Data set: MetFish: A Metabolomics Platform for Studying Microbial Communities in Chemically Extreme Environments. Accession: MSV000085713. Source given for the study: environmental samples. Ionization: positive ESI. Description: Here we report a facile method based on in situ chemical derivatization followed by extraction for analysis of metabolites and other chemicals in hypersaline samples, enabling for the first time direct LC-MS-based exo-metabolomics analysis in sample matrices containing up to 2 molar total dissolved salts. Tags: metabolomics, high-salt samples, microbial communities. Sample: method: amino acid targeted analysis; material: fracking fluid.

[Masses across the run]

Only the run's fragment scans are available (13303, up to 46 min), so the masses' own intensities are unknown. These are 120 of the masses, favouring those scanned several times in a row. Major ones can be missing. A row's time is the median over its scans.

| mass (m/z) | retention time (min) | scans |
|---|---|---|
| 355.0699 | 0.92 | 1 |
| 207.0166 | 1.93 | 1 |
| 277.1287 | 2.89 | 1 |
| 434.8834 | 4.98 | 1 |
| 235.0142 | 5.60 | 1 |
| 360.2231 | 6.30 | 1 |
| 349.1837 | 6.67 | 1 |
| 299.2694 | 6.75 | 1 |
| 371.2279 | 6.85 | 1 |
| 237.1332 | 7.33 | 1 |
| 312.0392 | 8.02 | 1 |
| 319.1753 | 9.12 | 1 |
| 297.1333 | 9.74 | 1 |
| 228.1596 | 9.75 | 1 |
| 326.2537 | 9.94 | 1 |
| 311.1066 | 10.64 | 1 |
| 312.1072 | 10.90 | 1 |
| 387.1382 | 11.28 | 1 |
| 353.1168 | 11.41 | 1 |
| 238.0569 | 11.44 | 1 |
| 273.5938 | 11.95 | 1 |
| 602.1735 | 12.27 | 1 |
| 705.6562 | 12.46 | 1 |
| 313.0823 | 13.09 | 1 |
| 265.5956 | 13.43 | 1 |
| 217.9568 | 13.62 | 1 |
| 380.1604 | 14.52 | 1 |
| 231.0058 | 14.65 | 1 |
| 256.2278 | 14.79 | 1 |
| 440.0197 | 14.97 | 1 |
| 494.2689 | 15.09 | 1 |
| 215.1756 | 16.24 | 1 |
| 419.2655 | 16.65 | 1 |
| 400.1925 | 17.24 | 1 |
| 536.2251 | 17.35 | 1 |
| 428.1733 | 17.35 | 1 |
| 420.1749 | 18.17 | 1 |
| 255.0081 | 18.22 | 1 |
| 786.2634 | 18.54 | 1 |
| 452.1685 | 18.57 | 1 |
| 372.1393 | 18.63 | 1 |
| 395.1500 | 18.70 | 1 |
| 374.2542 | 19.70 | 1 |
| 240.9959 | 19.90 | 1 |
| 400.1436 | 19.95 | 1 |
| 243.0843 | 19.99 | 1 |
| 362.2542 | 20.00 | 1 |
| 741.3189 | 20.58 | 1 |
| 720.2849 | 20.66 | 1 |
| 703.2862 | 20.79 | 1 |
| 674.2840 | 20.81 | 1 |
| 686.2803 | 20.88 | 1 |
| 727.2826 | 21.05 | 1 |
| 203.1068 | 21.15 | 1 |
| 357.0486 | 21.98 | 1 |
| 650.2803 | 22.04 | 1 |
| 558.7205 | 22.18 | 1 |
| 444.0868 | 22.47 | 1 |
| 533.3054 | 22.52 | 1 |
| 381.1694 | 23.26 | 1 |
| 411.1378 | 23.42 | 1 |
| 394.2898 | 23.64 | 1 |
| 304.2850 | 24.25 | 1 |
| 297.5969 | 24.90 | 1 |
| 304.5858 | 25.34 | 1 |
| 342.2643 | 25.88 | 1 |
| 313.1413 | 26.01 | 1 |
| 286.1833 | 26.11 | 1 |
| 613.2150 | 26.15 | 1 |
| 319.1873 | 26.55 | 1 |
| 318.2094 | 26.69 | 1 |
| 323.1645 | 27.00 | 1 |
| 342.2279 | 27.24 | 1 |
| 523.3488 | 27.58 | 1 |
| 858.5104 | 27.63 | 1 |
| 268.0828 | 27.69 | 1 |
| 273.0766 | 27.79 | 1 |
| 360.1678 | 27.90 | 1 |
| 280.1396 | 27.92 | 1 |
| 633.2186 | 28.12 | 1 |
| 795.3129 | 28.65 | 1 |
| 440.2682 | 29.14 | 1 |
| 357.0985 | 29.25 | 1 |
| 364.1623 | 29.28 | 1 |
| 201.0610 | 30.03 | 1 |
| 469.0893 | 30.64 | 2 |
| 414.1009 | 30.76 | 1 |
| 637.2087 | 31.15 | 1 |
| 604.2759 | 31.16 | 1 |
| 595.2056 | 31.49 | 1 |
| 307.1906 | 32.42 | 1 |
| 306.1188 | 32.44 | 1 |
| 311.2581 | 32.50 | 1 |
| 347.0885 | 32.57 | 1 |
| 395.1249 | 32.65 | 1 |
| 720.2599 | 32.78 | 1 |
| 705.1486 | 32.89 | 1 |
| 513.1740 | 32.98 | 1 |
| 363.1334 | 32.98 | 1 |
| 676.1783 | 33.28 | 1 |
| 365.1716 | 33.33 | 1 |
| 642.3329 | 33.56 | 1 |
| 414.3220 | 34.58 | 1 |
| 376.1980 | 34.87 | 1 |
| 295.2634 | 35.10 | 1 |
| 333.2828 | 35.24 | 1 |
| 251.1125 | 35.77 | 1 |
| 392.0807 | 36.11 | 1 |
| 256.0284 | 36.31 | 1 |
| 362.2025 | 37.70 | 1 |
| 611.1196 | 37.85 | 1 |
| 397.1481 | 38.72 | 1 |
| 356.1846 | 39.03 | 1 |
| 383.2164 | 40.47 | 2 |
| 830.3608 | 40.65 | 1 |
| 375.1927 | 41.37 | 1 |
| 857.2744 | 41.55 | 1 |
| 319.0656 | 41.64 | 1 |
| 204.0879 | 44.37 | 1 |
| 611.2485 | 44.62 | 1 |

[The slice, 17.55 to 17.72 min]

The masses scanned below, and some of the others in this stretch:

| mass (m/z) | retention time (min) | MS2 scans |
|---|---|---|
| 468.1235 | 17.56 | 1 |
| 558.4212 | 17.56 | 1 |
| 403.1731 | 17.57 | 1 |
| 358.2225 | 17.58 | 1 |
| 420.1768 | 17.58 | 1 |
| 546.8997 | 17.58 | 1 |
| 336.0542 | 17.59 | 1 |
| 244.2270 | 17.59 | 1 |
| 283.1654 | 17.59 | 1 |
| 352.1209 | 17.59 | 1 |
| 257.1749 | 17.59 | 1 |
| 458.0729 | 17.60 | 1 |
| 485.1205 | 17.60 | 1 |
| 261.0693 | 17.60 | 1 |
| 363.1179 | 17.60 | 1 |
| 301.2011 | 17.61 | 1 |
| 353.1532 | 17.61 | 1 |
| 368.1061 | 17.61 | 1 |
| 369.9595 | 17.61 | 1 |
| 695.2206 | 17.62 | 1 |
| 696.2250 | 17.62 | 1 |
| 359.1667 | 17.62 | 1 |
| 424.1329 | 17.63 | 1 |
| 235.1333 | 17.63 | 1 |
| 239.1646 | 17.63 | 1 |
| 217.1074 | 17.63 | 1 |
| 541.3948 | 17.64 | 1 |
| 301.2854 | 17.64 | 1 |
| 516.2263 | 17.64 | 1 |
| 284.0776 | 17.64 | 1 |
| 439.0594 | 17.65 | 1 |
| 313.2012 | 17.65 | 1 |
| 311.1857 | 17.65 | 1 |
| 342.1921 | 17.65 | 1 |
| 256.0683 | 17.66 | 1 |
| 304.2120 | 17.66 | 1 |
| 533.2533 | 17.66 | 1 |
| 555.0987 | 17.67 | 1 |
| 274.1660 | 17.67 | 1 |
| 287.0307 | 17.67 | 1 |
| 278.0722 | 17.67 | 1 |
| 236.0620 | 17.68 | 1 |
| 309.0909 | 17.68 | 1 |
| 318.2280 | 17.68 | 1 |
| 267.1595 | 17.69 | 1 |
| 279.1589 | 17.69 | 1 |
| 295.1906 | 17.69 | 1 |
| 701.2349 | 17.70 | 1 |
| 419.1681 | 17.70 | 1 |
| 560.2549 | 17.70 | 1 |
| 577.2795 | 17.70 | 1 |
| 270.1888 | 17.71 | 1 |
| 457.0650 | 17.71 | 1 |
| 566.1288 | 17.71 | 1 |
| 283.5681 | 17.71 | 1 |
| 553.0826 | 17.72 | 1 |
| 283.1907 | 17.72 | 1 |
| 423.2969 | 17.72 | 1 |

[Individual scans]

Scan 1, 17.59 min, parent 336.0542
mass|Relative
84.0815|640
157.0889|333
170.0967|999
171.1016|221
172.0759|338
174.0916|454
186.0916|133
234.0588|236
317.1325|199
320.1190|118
Tentative formulas, best first: C15H14NO6S+ 0.88. If right, neutral C15H13NO6S, [M+H]+. Assuming C15H14NO6S+: assigned product ions: 234.0588 C12H12NO2S+, 186.0916 C12H12NO+, 172.0759 C11H10NO+.

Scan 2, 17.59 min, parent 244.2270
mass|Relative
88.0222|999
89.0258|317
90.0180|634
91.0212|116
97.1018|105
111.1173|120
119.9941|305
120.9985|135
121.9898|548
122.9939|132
Fragments with one fitting formula: 111.1173 C8H15+, 97.1018 C7H13+.

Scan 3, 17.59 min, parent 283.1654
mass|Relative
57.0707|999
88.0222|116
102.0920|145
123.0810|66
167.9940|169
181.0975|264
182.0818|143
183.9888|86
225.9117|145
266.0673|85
Fragments with one fitting formula: 123.0810 C8H11O+, 102.0920 C5H12NO+, 57.0707 C4H9+. Tentative formulas, best first: C14H23N2O4+ 0.18.

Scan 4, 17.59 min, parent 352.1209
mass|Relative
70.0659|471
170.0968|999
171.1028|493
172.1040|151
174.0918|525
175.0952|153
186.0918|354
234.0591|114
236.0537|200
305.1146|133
Fragments with one fitting formula: 70.0659 C4H8N+. Often a marker: 70.0659 (proline immonium); isomers are possible.

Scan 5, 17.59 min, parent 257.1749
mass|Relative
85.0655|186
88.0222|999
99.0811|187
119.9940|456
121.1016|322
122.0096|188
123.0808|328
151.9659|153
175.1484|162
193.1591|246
Ion formula probably C14H25O4+. (p = 0.54).
Peak assignments: 193.1591: C13H21O+ loss of CH2O2 + H2O | 175.1484: C13H19+ | 123.0808: C8H11O+ loss of C6H14O3 | 121.1016: C9H13+ loss of C5H12O4 | 99.0811: C6H11O+ loss of C8H14O3 | 85.0655: C5H9O+ loss of C9H16O3

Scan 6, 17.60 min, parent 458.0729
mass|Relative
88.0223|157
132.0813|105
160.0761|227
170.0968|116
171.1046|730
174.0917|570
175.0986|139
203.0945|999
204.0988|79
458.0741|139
Fragments with one fitting formula: 132.0813 C9H10N+.

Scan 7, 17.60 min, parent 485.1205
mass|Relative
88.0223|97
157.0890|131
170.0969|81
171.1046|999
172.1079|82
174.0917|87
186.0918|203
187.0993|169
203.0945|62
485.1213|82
Ion formula probably C24H25N2O5S2+. (p = 0.53).
Peak assignments: 485.1213: C24H25N2O5S2+ (precursor) | 187.0993: C12H13NO+• | 186.0918: C12H12NO+ | 157.0890: C11H11N+• | 88.0223: C3H6NS+

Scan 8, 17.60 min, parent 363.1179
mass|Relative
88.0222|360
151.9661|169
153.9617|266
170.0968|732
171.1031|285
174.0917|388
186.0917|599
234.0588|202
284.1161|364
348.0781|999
No annotation.

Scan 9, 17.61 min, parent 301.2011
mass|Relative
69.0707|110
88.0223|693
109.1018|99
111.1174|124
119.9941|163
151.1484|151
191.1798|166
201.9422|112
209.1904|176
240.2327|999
Ion formula probably C16H29O5+. The call may need more than this one scan. Much of the strong signal is not assigned to this ion.

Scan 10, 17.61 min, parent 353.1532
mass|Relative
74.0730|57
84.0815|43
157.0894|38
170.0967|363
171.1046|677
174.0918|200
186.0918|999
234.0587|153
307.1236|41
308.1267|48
Ion formula probably C17H25N2O4S+. This ion alone may not settle the call. (p = 0.66).
Peak assignments: 234.0587: C12H12NO2S+ loss of C5H13NO2 | 186.0918: C12H12NO+ loss of C5H13NO3S | 84.0815: C5H10N+

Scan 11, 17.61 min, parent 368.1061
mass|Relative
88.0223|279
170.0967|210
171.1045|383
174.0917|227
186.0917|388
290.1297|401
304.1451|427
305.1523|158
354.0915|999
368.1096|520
Tentative formulas, best first: C15H24NNaO4PS+ 0.12; C19H18N3O3S+ 0.08.

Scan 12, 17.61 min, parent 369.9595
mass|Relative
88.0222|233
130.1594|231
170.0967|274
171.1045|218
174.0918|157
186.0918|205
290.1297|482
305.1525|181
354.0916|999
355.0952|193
Fragments with one fitting formula: 130.1594 C8H20N+.

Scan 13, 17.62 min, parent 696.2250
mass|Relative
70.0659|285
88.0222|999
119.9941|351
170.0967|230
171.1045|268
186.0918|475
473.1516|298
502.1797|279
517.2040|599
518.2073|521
Fragments with one fitting formula: 70.0659 C4H8N+. Often a marker: 70.0659 (proline immonium); isomers are possible.

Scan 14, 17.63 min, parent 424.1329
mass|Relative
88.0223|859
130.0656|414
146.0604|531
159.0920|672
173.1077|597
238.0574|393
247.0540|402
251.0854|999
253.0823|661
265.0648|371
Fragments with one fitting formula: 173.1077 C11H13N2+, 159.0920 C10H11N2+, 130.0656 C9H8N+. Often a marker: 159.0920 (tryptophan immonium), 130.0656 (indole methylene); isomers are possible.

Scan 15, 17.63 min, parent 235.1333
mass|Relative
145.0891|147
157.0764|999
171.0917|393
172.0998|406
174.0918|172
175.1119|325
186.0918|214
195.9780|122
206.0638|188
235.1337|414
Ion formula probably C14H19O3+. Much of the strong signal is not assigned to this ion.

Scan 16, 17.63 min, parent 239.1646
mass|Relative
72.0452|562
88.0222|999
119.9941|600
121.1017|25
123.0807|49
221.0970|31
Ion formula probably C14H23O3+. The call may need more than this one scan. Much of the strong signal is not assigned to this ion.

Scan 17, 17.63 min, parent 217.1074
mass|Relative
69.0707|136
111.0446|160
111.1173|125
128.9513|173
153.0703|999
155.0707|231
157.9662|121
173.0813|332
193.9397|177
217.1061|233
Ion formula probably C10H17O5+. The call may need more than this one scan.

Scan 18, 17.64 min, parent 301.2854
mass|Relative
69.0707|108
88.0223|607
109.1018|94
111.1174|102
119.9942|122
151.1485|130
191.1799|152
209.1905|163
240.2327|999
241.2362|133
Ion formula probably C17H37N2O2+. (p = 0.85).
Chance of each structure: lauramidopropyl dimethylamine oxide, CCCCCCCCCCCC(=O)NCCC[N+](C)(C)[O-] as [M+H]+ 0.38 | 3-(dodecanoylamino)propyl-hydroxy-dimethylazanium, CCCCCCCCCCCC(=O)NCCC[N+](C)(C)O as [M]+ 0.04 | something else 0.58
Peak assignments: 240.2327: C15H30NO+ loss of C2H7NO | 209.1905: C14H25O+ | 191.1799: C14H23+ | 151.1485: C11H19+ | 111.1174: C8H15+ loss of C9H22N2O2 | 109.1018: C8H13+ | 69.0707: C5H9+

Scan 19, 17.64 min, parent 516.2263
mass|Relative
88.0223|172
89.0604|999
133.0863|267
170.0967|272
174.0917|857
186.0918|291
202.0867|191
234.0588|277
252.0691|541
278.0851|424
Fragments with one fitting formula: 89.0604 C4H9O2+. Often a marker: 89.0604 (polyethylene glycol unit); isomers are possible. Tentative formulas, best first: C24H38NO9S+ 0.28.

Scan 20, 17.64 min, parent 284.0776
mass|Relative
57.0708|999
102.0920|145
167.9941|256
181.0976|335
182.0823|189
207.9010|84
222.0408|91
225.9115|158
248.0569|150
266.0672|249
Losses from the precursor: H2O to 266.0672, 2 H2O to 248.0569. Fragments with one fitting formula: 57.0708 C4H9+.

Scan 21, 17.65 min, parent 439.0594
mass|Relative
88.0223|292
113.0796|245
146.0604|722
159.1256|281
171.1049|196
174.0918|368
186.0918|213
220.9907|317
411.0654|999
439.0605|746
Losses from the precursor: CO to 411.0654.

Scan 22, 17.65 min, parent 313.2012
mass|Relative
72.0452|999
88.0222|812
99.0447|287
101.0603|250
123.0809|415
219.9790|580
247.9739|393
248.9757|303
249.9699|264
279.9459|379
Ion formula probably C17H29O5+. The call may need more than this one scan. Much of the strong signal is not assigned to this ion.

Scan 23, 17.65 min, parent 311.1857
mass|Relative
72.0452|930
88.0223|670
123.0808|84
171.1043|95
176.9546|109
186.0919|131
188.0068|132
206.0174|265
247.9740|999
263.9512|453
Ion formula probably C17H27O5+. The call may need more than this one scan. Much of the strong signal is not assigned to this ion.

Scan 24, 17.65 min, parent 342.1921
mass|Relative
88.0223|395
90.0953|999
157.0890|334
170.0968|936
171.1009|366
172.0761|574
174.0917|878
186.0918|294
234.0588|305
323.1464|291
No annotation.

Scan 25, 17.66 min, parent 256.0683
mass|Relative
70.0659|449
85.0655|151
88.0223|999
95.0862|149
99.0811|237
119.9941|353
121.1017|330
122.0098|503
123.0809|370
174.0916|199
Fragments with one fitting formula: 85.0655 C5H9O+, 70.0659 C4H8N+. Often a marker: 70.0659 (proline immonium); isomers are possible. Tentative formulas, best first: C8H18NO4S2+ 0.09.

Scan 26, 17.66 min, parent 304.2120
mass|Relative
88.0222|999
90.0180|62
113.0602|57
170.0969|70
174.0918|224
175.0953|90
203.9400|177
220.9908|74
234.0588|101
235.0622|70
Ion formula probably C15H30NO5+. This ion alone may not settle the call. Much of the strong signal is not assigned to this ion.

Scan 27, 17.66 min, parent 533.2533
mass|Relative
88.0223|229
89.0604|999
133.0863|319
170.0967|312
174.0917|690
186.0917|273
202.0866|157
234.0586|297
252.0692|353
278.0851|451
Fragments with one fitting formula: 89.0604 C4H9O2+. Often a marker: 89.0604 (polyethylene glycol unit); isomers are possible. Tentative formulas, best first: C24H41N2O9S+ 0.20.

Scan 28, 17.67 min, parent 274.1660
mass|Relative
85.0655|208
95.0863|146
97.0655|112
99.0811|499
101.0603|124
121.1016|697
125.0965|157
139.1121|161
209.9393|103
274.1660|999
Likely formula C13H20O5 ([M+NH4]+, ion C13H24NO5+). (p = 0.93).
Peak assignments: 274.1660: C13H24NO5+ (precursor) | 139.1121: C9H15O+ loss of C4H9NO4 | 125.0965: C8H13O+ loss of C5H11NO4 | 121.1016: C9H13+ loss of C4H11NO5 | 101.0603: C5H9O2+ loss of C8H15NO3 | 99.0811: C6H11O+ loss of C7H13NO4 | 97.0655: C6H9O+ loss of C7H15NO4 | 95.0863: C7H11+ loss of C6H13NO5 | 85.0655: C5H9O+ loss of C8H15NO4

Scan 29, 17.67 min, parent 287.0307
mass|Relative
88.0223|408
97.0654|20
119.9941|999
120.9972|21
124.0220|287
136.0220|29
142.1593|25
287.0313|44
Tentative formulas, best first: C14H11N2OS2+ 0.14.

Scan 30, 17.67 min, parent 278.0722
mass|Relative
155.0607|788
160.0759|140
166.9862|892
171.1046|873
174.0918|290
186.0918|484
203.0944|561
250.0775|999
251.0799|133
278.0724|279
Losses from the precursor: CO to 250.0775.

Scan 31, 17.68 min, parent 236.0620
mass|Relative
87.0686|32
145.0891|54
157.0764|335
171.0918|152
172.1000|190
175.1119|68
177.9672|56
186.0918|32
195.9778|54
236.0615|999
Fragments with one fitting formula: 157.0764 C10H9N2+.

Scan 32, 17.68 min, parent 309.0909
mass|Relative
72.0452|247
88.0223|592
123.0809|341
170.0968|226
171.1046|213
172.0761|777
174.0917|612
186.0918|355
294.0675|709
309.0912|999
Ion formula probably C14H17N2O4S+. This ion alone may not settle the call. (p = 0.74).
Peak assignments: 309.0912: C14H17N2O4S+ (precursor) | 294.0675: C13H14N2O4S+• | 186.0918: C12H12NO+ loss of C2H5NO3S | 172.0761: C11H10NO+ loss of C3H7NO3S | 123.0809: C8H11O+ loss of C6H6N2O3S | 88.0223: C3H6NS+ | 72.0452: C3H6NO+

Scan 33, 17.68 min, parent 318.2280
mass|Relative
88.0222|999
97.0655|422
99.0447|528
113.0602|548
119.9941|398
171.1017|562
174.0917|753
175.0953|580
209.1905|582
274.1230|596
Ion formula probably C16H32NO5+. The call may need more than this one scan. (p = 0.60).
Peak assignments: 209.1905: C14H25O+ loss of C2H7NO4 | 119.9941: C2H2NO5+ loss of C14H30 | 113.0602: C6H9O2+ | 99.0447: C5H7O2+ | 97.0655: C6H9O+

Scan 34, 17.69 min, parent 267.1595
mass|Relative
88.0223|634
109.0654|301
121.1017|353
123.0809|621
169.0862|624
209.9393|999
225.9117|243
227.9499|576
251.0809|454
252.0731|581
Ion formula C15H23O4+; adduct and structure open. (p = 0.96).
Peak assignments: 169.0862: C9H13O3+ loss of C6H10O | 123.0809: C8H11O+ loss of C7H12O3 | 121.1017: C9H13+ loss of C6H10O4 | 109.0654: C7H9O+ loss of C8H14O3

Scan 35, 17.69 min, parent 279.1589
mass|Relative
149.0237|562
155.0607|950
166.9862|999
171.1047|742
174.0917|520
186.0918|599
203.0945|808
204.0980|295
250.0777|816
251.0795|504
Ion formula probably C16H23O4+. A better scan would help confirm this. Much of the strong signal is not assigned to this ion.

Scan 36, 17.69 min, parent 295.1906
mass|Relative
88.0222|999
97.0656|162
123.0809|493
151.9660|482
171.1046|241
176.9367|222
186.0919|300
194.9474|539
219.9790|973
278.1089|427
Ion formula probably C17H27O4+. Much of the strong signal is not assigned to this ion.

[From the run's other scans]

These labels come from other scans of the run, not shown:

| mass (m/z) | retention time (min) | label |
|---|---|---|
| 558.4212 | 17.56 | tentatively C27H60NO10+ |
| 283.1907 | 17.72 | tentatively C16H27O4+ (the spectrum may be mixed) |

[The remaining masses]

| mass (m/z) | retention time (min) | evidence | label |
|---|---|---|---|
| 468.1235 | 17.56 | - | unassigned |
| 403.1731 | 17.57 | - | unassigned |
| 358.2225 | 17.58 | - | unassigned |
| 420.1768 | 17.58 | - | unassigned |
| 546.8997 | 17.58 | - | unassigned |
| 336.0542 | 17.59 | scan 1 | unassigned |
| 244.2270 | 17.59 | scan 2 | unassigned |
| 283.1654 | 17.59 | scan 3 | unassigned |
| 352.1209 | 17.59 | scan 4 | unassigned |
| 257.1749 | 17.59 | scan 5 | tentatively C14H25O4+ |
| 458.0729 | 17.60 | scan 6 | unassigned |
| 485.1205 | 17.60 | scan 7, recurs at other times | tentatively C24H25N2O5S2+ (perhaps background, or a peak's tail) |
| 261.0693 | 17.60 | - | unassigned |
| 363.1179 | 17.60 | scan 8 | unassigned |
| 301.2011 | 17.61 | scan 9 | tentatively C16H29O5+ (the spectrum may be mixed) |
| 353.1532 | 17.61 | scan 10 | tentatively C17H25N2O4S+ |
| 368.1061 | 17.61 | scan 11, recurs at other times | unassigned (perhaps background, or a peak's tail) |
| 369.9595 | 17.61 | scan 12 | unassigned |
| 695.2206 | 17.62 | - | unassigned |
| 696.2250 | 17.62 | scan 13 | unassigned |
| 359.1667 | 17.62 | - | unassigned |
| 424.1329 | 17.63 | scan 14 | unassigned |
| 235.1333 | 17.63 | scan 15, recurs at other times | tentatively C14H19O3+ (the spectrum may be mixed) (perhaps background, or a peak's tail) |
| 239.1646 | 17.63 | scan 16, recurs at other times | tentatively C14H23O3+ (the spectrum may be mixed) (perhaps background, or a peak's tail) |
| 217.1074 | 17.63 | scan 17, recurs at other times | tentatively C10H17O5+ (perhaps background, or a peak's tail) |
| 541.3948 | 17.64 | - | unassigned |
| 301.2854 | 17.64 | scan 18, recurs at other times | tentatively C17H37N2O2+ (perhaps background, or a peak's tail) |
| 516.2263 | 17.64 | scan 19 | unassigned |
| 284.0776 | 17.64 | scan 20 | unassigned |
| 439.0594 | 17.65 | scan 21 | unassigned |
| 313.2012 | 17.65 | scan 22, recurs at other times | tentatively C17H29O5+ (the spectrum may be mixed) (perhaps background, or a peak's tail) |
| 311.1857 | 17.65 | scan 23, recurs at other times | tentatively C17H27O5+ (the spectrum may be mixed) (perhaps background, or a peak's tail) |
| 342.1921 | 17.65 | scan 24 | unassigned |
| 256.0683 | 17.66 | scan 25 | unassigned |
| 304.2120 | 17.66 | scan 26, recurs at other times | tentatively C15H30NO5+ (the spectrum may be mixed) (perhaps background, or a peak's tail) |
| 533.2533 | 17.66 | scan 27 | unassigned |
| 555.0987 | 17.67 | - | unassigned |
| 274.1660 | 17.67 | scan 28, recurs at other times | probably C13H20O5 [M+NH4]+ (perhaps background, or a peak's tail) |
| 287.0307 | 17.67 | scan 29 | unassigned |
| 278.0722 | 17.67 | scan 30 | unassigned |
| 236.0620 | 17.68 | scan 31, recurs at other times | unassigned (perhaps background, or a peak's tail) |
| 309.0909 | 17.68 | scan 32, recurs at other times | tentatively C14H17N2O4S+ (perhaps background, or a peak's tail) |
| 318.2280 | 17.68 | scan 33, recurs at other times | tentatively C16H32NO5+ (perhaps background, or a peak's tail) |
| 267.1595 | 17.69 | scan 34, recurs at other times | C15H23O4+ (perhaps background, or a peak's tail) |
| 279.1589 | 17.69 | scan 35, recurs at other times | tentatively C16H23O4+ (the spectrum may be mixed) (perhaps background, or a peak's tail) |
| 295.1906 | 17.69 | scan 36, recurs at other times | tentatively C17H27O4+ (the spectrum may be mixed) (perhaps background, or a peak's tail) |
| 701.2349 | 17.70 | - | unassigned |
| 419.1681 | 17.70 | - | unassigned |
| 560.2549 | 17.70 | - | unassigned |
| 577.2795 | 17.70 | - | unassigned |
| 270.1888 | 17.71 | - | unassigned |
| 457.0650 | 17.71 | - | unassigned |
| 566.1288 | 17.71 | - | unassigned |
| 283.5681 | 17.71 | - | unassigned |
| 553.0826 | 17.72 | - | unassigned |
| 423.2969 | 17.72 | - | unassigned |